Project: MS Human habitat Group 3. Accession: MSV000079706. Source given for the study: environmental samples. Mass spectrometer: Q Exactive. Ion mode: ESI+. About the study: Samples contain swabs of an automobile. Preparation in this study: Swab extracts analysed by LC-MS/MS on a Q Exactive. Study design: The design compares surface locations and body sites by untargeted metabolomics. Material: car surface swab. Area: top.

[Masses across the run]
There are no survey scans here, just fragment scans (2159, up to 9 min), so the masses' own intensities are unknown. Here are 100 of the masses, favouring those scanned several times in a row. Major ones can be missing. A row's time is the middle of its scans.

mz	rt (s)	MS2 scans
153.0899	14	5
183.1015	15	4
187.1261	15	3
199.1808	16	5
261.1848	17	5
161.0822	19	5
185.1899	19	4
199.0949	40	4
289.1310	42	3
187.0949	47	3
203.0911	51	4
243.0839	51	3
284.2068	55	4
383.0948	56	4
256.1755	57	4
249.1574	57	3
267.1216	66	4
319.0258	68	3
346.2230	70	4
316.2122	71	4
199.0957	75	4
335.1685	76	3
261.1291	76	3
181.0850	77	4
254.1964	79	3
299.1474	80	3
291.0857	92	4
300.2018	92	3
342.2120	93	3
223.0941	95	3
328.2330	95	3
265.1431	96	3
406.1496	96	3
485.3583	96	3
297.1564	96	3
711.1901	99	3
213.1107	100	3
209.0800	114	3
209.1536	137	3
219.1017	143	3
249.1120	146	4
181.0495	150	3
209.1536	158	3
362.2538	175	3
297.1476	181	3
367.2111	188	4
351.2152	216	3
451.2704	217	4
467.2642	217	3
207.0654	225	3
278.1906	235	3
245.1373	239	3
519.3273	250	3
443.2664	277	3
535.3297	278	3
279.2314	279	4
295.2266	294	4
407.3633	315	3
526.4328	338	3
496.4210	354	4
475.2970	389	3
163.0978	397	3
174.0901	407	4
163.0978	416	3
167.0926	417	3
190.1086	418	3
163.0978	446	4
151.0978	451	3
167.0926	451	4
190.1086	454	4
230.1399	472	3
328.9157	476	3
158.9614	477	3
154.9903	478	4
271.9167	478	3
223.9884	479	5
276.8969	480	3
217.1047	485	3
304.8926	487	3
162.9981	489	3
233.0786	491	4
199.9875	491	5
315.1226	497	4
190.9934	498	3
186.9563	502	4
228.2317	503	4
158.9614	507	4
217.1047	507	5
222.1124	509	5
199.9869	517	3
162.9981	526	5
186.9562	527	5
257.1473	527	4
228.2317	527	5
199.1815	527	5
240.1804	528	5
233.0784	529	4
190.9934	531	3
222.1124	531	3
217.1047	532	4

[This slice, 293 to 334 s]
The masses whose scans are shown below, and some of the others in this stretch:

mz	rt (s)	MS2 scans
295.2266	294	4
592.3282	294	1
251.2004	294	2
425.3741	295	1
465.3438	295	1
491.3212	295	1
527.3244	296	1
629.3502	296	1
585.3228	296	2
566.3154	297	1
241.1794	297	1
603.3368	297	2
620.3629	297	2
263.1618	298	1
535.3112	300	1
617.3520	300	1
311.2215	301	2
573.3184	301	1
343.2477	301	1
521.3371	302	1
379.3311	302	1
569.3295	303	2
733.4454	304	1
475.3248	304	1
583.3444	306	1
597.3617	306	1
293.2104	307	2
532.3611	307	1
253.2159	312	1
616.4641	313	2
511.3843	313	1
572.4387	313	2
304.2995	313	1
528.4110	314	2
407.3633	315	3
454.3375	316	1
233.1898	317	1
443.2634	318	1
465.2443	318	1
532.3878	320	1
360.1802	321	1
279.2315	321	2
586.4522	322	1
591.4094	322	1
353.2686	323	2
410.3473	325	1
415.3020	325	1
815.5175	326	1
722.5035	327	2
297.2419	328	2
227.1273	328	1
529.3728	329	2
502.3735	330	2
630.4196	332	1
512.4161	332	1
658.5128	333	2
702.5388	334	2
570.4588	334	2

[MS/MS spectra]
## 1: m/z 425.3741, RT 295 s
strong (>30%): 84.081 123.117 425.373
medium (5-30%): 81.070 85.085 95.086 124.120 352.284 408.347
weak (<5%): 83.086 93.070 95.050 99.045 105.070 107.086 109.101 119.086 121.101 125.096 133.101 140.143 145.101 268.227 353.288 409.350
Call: Ion C25H49N2O3+, likely [M+H]+ of C25H48N2O3; structure open.
Candidates for C25H48N2O3 [M+H]+, with the chance of each: CC1(C)CC(NC(=O)CCCCCCCCCCCCCCC(=O)O)CC(C)(C)N1 (in silico): 0.07 | CCCCCCCCCCCCC(CC(=O)O)C(=O)NC1CC(C)(C)NC(C)(C)C1: 0.04 | not listed: 0.89
Annotated peaks: 425.373 C25H49N2O3+ precursor | 408.347 C25H46NO3+ loss of NH3 | 352.284 C21H38NO3+ loss of C4H11N | 268.227 C16H30NO2+ loss of C9H19NO | 140.143 C9H18N+ | 123.117 C9H15+ | 95.086 C7H11+ | 84.081 C5H10N+ | 81.070 C6H9+

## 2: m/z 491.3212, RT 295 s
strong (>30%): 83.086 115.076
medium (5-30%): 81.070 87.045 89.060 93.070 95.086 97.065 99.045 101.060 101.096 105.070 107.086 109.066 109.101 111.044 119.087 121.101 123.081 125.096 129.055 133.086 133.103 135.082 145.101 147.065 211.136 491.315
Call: Candidate ion formulas, none certain: C25H47O9+ 0.86. If right, neutral C25H46O9, [M+H]+. Assuming C25H47O9+: assigned ions: 147.065 C6H11O4+, 145.101 C11H13+, 129.055 C6H9O3+, 125.096 C8H13O+, 121.101 C9H13+, 115.076 C6H11O2+, 111.044 C6H7O2+, 109.101 C8H13+, 107.086 C8H11+, 105.070 C8H9+, 101.096 C6H13O+, 101.060 C5H9O2+, 99.045 C5H7O2+, 97.065 C6H9O+, 95.086 C7H11+, 93.070 C7H9+, 89.060 C4H9O2+, 87.045 C4H7O2+, 83.086 C6H11+, 81.070 C6H9+.

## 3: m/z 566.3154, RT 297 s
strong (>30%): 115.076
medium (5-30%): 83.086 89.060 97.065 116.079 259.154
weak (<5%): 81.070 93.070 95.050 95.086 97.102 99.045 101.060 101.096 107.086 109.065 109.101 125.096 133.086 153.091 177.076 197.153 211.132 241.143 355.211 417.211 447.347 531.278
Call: Fragments with one fitting formula: 115.076 C6H11O2+, 97.065 C6H9O+, 89.060 C4H9O2+, 83.086 C6H11+. Candidate ion formulas, none certain: C26H48NO12+ 0.24; C30H48NO7S+ 0.19.

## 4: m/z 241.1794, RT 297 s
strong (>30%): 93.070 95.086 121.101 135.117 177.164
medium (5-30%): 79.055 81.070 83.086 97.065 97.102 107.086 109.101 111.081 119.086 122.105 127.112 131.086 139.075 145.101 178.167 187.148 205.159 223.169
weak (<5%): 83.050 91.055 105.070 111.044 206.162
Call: Composition C14H25O3+; not identified further.
Annotated peaks: 223.169 C14H23O2+ loss of H2O | 205.159 C14H21O+ loss of 2 H2O | 187.148 C14H19+ loss of 3 H2O | 177.164 C13H21+ loss of CH2O2 + H2O | 145.101 C11H13+ | 139.075 C8H11O2+ loss of C6H14O | 135.117 C10H15+ loss of C4H10O3 | 131.086 C10H11+ | 127.112 C8H15O+ loss of C6H10O2 | 121.101 C9H13+ loss of C5H12O3 | 119.086 C9H11+ | 111.081 C7H11O+ loss of C7H14O2 | 111.044 C6H7O2+ loss of C8H18O | 109.101 C8H13+ loss of C6H12O3 | 107.086 C8H11+ loss of C6H14O3 | 105.070 C8H9+ | 97.102 C7H13+ loss of C7H12O3 | 97.065 C6H9O+ loss of C8H16O2 | 95.086 C7H11+ loss of C7H14O3 | 93.070 C7H9+ loss of C7H16O3 | 91.055 C7H7+ | 83.086 C6H11+ loss of C8H14O3 | 83.050 C5H7O+ loss of C9H18O2 | 81.070 C6H9+ loss of C8H16O3 | 79.055 C6H7+ loss of C8H18O3

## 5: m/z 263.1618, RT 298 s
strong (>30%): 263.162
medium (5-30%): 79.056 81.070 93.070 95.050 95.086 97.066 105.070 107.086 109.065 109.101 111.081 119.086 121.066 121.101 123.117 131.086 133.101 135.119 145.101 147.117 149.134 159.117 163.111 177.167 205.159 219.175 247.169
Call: Best ion formula, uncertain: C14H24NaO3+.
Annotated peaks: 263.162 C14H24NaO3+ precursor | 205.159 C14H21O+ | 163.111 C11H15O+ | 159.117 C12H15+ | 147.117 C11H15+ | 145.101 C11H13+ | 131.086 C10H11+ | 123.117 C9H15+ loss of C5H9NaO3 | 121.101 C9H13+ loss of C5H11NaO3 | 119.086 C9H11+ | 111.081 C7H11O+ loss of C7H13NaO2 | 109.101 C8H13+ loss of C6H11NaO3 | 109.065 C7H9O+ loss of C7H15NaO2 | 107.086 C8H11+ loss of C6H13NaO3 | 105.070 C8H9+ | 95.086 C7H11+ loss of C7H13NaO3 | 95.050 C6H7O+ loss of C8H17NaO2 | 93.070 C7H9+ loss of C7H15NaO3 | 81.070 C6H9+ loss of C8H15NaO3

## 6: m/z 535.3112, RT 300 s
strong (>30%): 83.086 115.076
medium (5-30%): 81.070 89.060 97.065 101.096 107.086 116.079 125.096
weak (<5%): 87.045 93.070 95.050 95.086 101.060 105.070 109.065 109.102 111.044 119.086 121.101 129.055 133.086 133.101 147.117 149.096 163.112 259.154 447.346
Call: Best ion formula, uncertain: C26H47O11+.
Annotated peaks: 259.154 C13H23O5+ | 125.096 C8H13O+ | 115.076 C6H11O2+ | 111.044 C6H7O2+ | 109.102 C8H13+ | 107.086 C8H11+ | 101.096 C6H13O+ | 97.065 C6H9O+ | 95.086 C7H11+ | 93.070 C7H9+ | 89.060 C4H9O2+ | 83.086 C6H11+ | 81.070 C6H9+

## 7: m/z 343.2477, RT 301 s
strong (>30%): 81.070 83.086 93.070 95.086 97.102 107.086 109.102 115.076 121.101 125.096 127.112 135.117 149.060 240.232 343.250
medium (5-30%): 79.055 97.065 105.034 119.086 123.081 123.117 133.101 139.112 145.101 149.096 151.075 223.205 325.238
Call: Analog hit: FA 18:1;O2 | [M+H-H2O]+ | delta +46.0055 | +CH2O2. Ion formula C19H35O5+. The formula is firmer than the structure.
Annotated peaks: 343.250 C19H35O5+ precursor | 325.238 C19H33O4+ loss of H2O | 151.075 C9H11O2+ | 145.101 C11H13+ | 139.112 C9H15O+ | 135.117 C10H15+ | 125.096 C8H13O+ | 123.117 C9H15+ | 121.101 C9H13+ | 119.086 C9H11+ | 115.076 C6H11O2+ | 109.102 C8H13+ | 107.086 C8H11+ | 97.102 C7H13+ | 97.065 C6H9O+ | 95.086 C7H11+ | 93.070 C7H9+ | 83.086 C6H11+ | 81.070 C6H9+ | 79.055 C6H7+

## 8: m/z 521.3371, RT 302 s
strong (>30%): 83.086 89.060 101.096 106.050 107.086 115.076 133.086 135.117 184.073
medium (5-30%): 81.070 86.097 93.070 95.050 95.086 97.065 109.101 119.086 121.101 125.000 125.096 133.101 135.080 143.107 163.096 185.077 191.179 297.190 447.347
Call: Fragments with one fitting formula: 143.107 C8H15O2+, 135.117 C10H15+, 125.096 C8H13O+, 121.101 C9H13+, 119.086 C9H11+, 115.076 C6H11O2+, 109.101 C8H13+, 107.086 C8H11+, 106.050 C3H8NO3+, 101.096 C6H13O+, 97.065 C6H9O+, 95.086 C7H11+, 95.050 C6H7O+, 93.070 C7H9+, 89.060 C4H9O2+, 86.097 C5H12N+, 83.086 C6H11+, 81.070 C6H9+. Commonly read as 89.060 (polyethylene glycol unit), though other structures fit.

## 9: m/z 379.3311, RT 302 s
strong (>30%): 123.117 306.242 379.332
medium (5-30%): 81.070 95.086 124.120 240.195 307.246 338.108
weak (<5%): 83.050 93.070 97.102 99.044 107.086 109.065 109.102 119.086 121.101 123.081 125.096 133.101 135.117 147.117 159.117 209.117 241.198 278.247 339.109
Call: Fragments with one fitting formula: 125.096 C8H13O+, 123.117 C9H15+, 95.086 C7H11+, 81.070 C6H9+. Candidate ion formulas, none certain: C23H43N2O2+ 0.39.

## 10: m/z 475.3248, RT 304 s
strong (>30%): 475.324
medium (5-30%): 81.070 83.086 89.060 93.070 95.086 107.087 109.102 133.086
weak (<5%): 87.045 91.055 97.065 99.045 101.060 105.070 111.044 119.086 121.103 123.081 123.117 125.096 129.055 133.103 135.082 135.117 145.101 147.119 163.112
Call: Ion C23H48NaO8+, likely [M+Na]+ of C23H48O8; structure open. Another ion of the same compound would help confirm this.
Annotated peaks: 475.324 C23H48NaO8+ precursor | 163.112 C11H15O+ | 145.101 C11H13+ | 135.117 C10H15+ | 129.055 C6H9O3+ | 125.096 C8H13O+ | 123.117 C9H15+ | 119.086 C9H11+ | 111.044 C6H7O2+ | 109.102 C8H13+ | 105.070 C8H9+ | 101.060 C5H9O2+ | 99.045 C5H7O2+ | 97.065 C6H9O+ | 95.086 C7H11+ | 93.070 C7H9+ | 91.055 C7H7+ | 89.060 C4H9O2+ | 87.045 C4H7O2+ | 83.086 C6H11+ | 81.070 C6H9+

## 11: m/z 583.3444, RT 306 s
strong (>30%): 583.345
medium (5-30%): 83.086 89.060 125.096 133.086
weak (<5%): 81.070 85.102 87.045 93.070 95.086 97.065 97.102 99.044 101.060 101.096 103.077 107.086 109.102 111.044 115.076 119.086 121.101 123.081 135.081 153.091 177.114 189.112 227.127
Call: Fragments with one fitting formula: 125.096 C8H13O+, 121.101 C9H13+, 119.086 C9H11+, 115.076 C6H11O2+, 111.044 C6H7O2+, 109.102 C8H13+, 107.086 C8H11+, 101.096 C6H13O+, 101.060 C5H9O2+, 99.044 C5H7O2+, 97.102 C7H13+, 97.065 C6H9O+, 95.086 C7H11+, 93.070 C7H9+, 89.060 C4H9O2+, 87.045 C4H7O2+, 85.102 C6H13+, 83.086 C6H11+, 81.070 C6H9+. Commonly read as 89.060 (polyethylene glycol unit), though other structures fit.

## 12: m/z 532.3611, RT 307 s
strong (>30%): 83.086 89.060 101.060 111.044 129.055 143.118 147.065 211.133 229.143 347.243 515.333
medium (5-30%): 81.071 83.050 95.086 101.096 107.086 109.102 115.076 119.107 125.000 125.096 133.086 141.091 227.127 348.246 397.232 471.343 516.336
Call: Fragments with one fitting formula: 143.118 C7H15N2O+, 141.091 C8H13O2+, 129.055 C6H9O3+, 125.096 C8H13O+, 119.107 C6H15O2+, 115.076 C6H11O2+, 111.044 C6H7O2+, 109.102 C8H13+, 107.086 C8H11+, 101.096 C6H13O+, 101.060 C5H9O2+, 95.086 C7H11+, 89.060 C4H9O2+, 83.086 C6H11+, 83.050 C5H7O+, 81.071 C6H9+. Commonly read as 89.060 (polyethylene glycol unit), though other structures fit. Candidate ion formulas, none certain: C24H47FN7O5+ 0.37; C29H51NNaO6+ 0.18.

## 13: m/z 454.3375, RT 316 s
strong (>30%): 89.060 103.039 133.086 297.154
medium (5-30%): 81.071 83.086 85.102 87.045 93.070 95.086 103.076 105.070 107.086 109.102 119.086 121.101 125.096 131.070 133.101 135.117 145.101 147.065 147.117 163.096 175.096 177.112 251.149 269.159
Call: [M+NH4]+ of C22H44O8; a weak lead is CCCCCCCCCCOCCOCCOCCOCCOCCOCC(=O)O or something close to it.
Annotated peaks: 297.154 C12H25O8+ loss of C10H23N | 269.159 C11H25O7+ loss of C11H23NO | 251.149 C11H23O6+ | 177.112 C8H17O4+ | 175.096 C8H15O4+ | 163.096 C7H15O4+ | 147.117 C11H15+ | 147.065 C6H11O4+ | 145.101 C11H13+ | 135.117 C10H15+ | 131.070 C6H11O3+ | 125.096 C8H13O+ | 121.101 C9H13+ | 119.086 C9H11+ | 109.102 C8H13+ | 107.086 C8H11+ | 105.070 C8H9+ | 103.076 C5H11O2+ | 103.039 C4H7O3+ | 95.086 C7H11+ | 93.070 C7H9+ | 89.060 C4H9O2+ | 87.045 C4H7O2+ | 85.102 C6H13+ | 83.086 C6H11+ | 81.071 C6H9+

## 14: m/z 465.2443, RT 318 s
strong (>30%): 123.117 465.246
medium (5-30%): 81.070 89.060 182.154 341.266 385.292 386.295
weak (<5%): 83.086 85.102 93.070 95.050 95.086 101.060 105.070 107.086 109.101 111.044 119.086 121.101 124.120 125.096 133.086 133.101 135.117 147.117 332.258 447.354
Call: Ion C23H38NaO8+, likely [M+Na]+ of C23H38O8; structure open. Another ion of the same compound would help confirm this.
Annotated peaks: 465.246 C23H38NaO8+ precursor | 125.096 C8H13O+ | 123.117 C9H15+ | 121.101 C9H13+ | 119.086 C9H11+ | 111.044 C6H7O2+ | 109.101 C8H13+ | 107.086 C8H11+ | 105.070 C8H9+ | 95.086 C7H11+ | 95.050 C6H7O+ | 93.070 C7H9+ | 89.060 C4H9O2+ | 85.102 C6H13+ | 83.086 C6H11+ | 81.070 C6H9+

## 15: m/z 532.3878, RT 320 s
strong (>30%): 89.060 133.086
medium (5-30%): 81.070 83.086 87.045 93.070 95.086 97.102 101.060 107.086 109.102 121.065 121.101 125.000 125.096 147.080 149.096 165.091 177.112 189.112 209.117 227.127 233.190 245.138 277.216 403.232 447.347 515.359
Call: Fragments with one fitting formula: 149.096 C10H13O+, 147.080 C10H11O+, 125.096 C8H13O+, 121.101 C9H13+, 121.065 C8H9O+, 109.102 C8H13+, 107.086 C8H11+, 101.060 C5H9O2+, 97.102 C7H13+, 95.086 C7H11+, 93.070 C7H9+, 89.060 C4H9O2+, 87.045 C4H7O2+, 83.086 C6H11+, 81.070 C6H9+. Commonly read as 89.060 (polyethylene glycol unit), though other structures fit.

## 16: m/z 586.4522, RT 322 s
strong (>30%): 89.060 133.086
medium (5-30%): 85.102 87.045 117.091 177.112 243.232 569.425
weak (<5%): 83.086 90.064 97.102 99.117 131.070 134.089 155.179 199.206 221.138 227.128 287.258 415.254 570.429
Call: [M+NH4]+ of C29H60O10; a weak lead is CCCCCCCCCCCOCCOCCOCCOCCOCCOCCOCCOCCOCCO or something close to it. Class: Organooxygen compounds.
Annotated peaks: 569.425 C29H61O10+ loss of NH3 | 287.258 C17H35O3+ | 243.232 C15H31O2+ | 177.112 C8H17O4+ | 117.091 C6H13O2+ | 97.102 C7H13+ | 89.060 C4H9O2+ | 87.045 C4H7O2+ | 85.102 C6H13+

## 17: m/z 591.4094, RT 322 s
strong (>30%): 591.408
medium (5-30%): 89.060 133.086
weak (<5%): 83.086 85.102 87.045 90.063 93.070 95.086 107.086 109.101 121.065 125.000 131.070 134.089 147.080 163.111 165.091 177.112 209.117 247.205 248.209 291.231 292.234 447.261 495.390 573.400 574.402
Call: Elutes with scan 16, and the two masses fit one molecule, C29H60O10, as [M+NH4]+ there and [M+Na]+ here. So this ion is probably C29H60NaO10+.
Annotated peaks: 591.408 C29H60NaO10+ precursor | 573.400 C29H58NaO9+ loss of H2O | 495.390 C26H55O8+ loss of C3H5NaO2 | 291.231 C19H31O2+ | 247.205 C17H27O+ | 209.117 C12H17O3+ | 177.112 C8H17O4+ | 165.091 C10H13O2+ | 163.111 C11H15O+ | 147.080 C10H11O+ | 131.070 C6H11O3+ | 121.065 C8H9O+ | 109.101 C8H13+ | 107.086 C8H11+ | 95.086 C7H11+ | 93.070 C7H9+ | 89.060 C4H9O2+ | 87.045 C4H7O2+ | 85.102 C6H13+ | 83.086 C6H11+

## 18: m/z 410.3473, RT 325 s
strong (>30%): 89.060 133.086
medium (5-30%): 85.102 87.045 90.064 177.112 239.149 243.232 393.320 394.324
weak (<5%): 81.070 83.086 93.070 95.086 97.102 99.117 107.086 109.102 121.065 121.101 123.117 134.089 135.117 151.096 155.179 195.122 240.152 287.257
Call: [M+NH4]+ of C21H44O6; a weak lead is 2-[2-[2-[2-(2-undecoxyethoxy)ethoxy]ethoxy]ethoxy]ethanol, CCCCCCCCCCCOCCOCCOCCOCCOCCO or something close to it.
Annotated peaks: 239.149 C10H23O6+ loss of C11H25N | 151.096 C6H15O4+ | 97.102 C7H13+ | 95.086 C7H11+ | 87.045 C4H7O2+ | 85.102 C6H13+

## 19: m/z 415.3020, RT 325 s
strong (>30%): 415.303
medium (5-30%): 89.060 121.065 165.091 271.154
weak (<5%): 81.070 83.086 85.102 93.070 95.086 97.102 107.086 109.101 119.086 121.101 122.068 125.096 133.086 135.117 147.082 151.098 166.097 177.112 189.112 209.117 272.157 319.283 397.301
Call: Appears at about the same time as scan 18, and the two masses fit one molecule, C21H44O6, as [M+NH4]+ there and [M+Na]+ here. So this ion is probably C21H44NaO6+.
Annotated peaks: 415.303 C21H44NaO6+ precursor | 189.112 C9H17O4+ | 165.091 C10H13O2+ | 135.117 C10H15+ | 125.096 C8H13O+ | 121.101 C9H13+ | 121.065 C8H9O+ | 119.086 C9H11+ | 109.101 C8H13+ | 107.086 C8H11+ | 97.102 C7H13+ | 95.086 C7H11+ | 93.070 C7H9+ | 85.102 C6H13+ | 83.086 C6H11+ | 81.070 C6H9+

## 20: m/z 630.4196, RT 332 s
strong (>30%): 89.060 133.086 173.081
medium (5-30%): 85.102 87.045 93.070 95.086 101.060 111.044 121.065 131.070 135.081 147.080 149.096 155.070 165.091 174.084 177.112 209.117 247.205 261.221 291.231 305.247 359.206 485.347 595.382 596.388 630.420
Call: Best ion formula, uncertain: C33H60NO10+.
Annotated peaks: 630.420 C33H60NO10+ precursor | 485.347 C27H49O7+ loss of C6H11NO3 | 359.206 C18H31O7+ | 305.247 C20H33O2+ | 261.221 C18H29O+ | 247.205 C17H27O+ | 209.117 C12H17O3+ | 177.112 C8H17O4+ | 173.081 C8H13O4+ | 165.091 C10H13O2+ | 155.070 C8H11O3+ | 149.096 C10H13O+ | 147.080 C10H11O+ | 131.070 C6H11O3+ | 121.065 C8H9O+ | 111.044 C6H7O2+ | 101.060 C5H9O2+ | 95.086 C7H11+ | 93.070 C7H9+ | 89.060 C4H9O2+ | 87.045 C4H7O2+ | 85.102 C6H13+

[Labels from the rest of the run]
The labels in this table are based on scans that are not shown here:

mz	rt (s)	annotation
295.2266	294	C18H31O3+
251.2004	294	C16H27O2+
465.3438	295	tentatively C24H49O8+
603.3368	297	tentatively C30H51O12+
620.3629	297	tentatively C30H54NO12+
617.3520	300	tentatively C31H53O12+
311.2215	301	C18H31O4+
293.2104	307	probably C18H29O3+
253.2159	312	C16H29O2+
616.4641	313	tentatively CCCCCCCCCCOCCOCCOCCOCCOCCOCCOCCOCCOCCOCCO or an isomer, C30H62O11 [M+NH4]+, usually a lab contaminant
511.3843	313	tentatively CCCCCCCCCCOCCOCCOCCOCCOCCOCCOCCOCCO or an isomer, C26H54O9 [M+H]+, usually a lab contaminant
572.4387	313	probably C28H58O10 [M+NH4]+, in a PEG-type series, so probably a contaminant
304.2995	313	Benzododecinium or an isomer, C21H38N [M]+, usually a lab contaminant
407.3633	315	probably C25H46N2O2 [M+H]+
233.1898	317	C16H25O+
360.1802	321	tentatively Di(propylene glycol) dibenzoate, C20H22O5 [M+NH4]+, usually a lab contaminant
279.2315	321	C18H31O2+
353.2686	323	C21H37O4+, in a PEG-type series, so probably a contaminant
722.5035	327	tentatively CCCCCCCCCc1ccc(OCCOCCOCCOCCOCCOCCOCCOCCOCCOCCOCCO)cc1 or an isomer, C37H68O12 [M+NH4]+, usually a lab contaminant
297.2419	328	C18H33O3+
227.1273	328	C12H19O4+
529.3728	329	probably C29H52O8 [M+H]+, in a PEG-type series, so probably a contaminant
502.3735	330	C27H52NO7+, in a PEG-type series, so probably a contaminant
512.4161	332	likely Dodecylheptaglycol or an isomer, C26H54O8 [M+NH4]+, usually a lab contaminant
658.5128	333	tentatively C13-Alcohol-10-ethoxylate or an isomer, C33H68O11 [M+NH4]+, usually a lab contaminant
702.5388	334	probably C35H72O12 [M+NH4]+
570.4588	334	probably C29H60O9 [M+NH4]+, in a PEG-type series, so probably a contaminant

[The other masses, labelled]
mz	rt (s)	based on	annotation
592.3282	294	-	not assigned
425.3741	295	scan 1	probably C25H48N2O3 [M+H]+
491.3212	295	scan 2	not assigned
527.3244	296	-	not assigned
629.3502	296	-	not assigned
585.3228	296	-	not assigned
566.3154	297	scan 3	not assigned
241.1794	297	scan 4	C14H25O3+
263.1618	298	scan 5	tentatively C14H24NaO3+
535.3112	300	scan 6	tentatively C26H47O11+
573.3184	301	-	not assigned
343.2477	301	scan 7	C19H35O5+
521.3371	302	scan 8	not assigned
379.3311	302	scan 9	not assigned
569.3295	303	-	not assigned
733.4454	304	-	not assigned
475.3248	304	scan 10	probably C23H48O8 [M+Na]+
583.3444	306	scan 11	not assigned
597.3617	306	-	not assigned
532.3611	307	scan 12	not assigned
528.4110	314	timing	probably [M+NH4]+ of the molecule that gives 511.3843 (tentatively CCCCCCCCCCOCCOCCOCCOCCOCCOCCOCCOCCO or an isomer), usually a lab contaminant
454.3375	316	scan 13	tentatively CCCCCCCCCCOCCOCCOCCOCCOCCOCC(=O)O or an isomer, C22H44O8 [M+NH4]+, usually a lab contaminant
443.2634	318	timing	probably [M+H]+ of the molecule that gives 465.2443 (C23H38O8)
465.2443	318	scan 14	probably C23H38O8 [M+Na]+
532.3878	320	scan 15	not assigned
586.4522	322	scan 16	tentatively CCCCCCCCCCCOCCOCCOCCOCCOCCOCCOCCOCCOCCO or an isomer, C29H60O10 [M+NH4]+, usually a lab contaminant
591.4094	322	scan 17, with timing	probably [M+Na]+ of the molecule that gives 586.4522 (tentatively CCCCCCCCCCCOCCOCCOCCOCCOCCOCCOCCOCCOCCO or an isomer), usually a lab contaminant
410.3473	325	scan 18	tentatively 2-[2-[2-[2-(2-undecoxyethoxy)ethoxy]ethoxy]ethoxy]ethanol or an isomer, C21H44O6 [M+NH4]+, usually a lab contaminant
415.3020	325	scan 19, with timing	probably [M+Na]+ of the molecule that gives 410.3473 (C21H44O6), usually a lab contaminant
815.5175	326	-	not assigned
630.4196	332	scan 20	tentatively C33H60NO10+

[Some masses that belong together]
- At 313 s, 2 masses probably come from one molecule, tentatively CCCCCCCCCCOCCOCCOCCOCCOCCOCCOCCOCCO or an isomer (C26H54O9), usually a lab contaminant: 511.3843 [M+H]+ and 528.4110 [M+NH4]+.
- At 318 s, 2 masses probably come from one molecule, C23H38O8: 465.2443 [M+Na]+ and 443.2634 [M+H]+.
- At 322 s, 2 masses probably come from one molecule, tentatively CCCCCCCCCCCOCCOCCOCCOCCOCCOCCOCCOCCOCCO or an isomer (C29H60O10), usually a lab contaminant: 586.4522 [M+NH4]+ and 591.4094 [M+Na]+.
- At 325 s, 2 masses probably come from one molecule, tentatively 2-[2-[2-[2-(2-undecoxyethoxy)ethoxy]ethoxy]ethoxy]ethanol or an isomer (C21H44O6), usually a lab contaminant: 410.3473 [M+NH4]+ and 415.3020 [M+Na]+.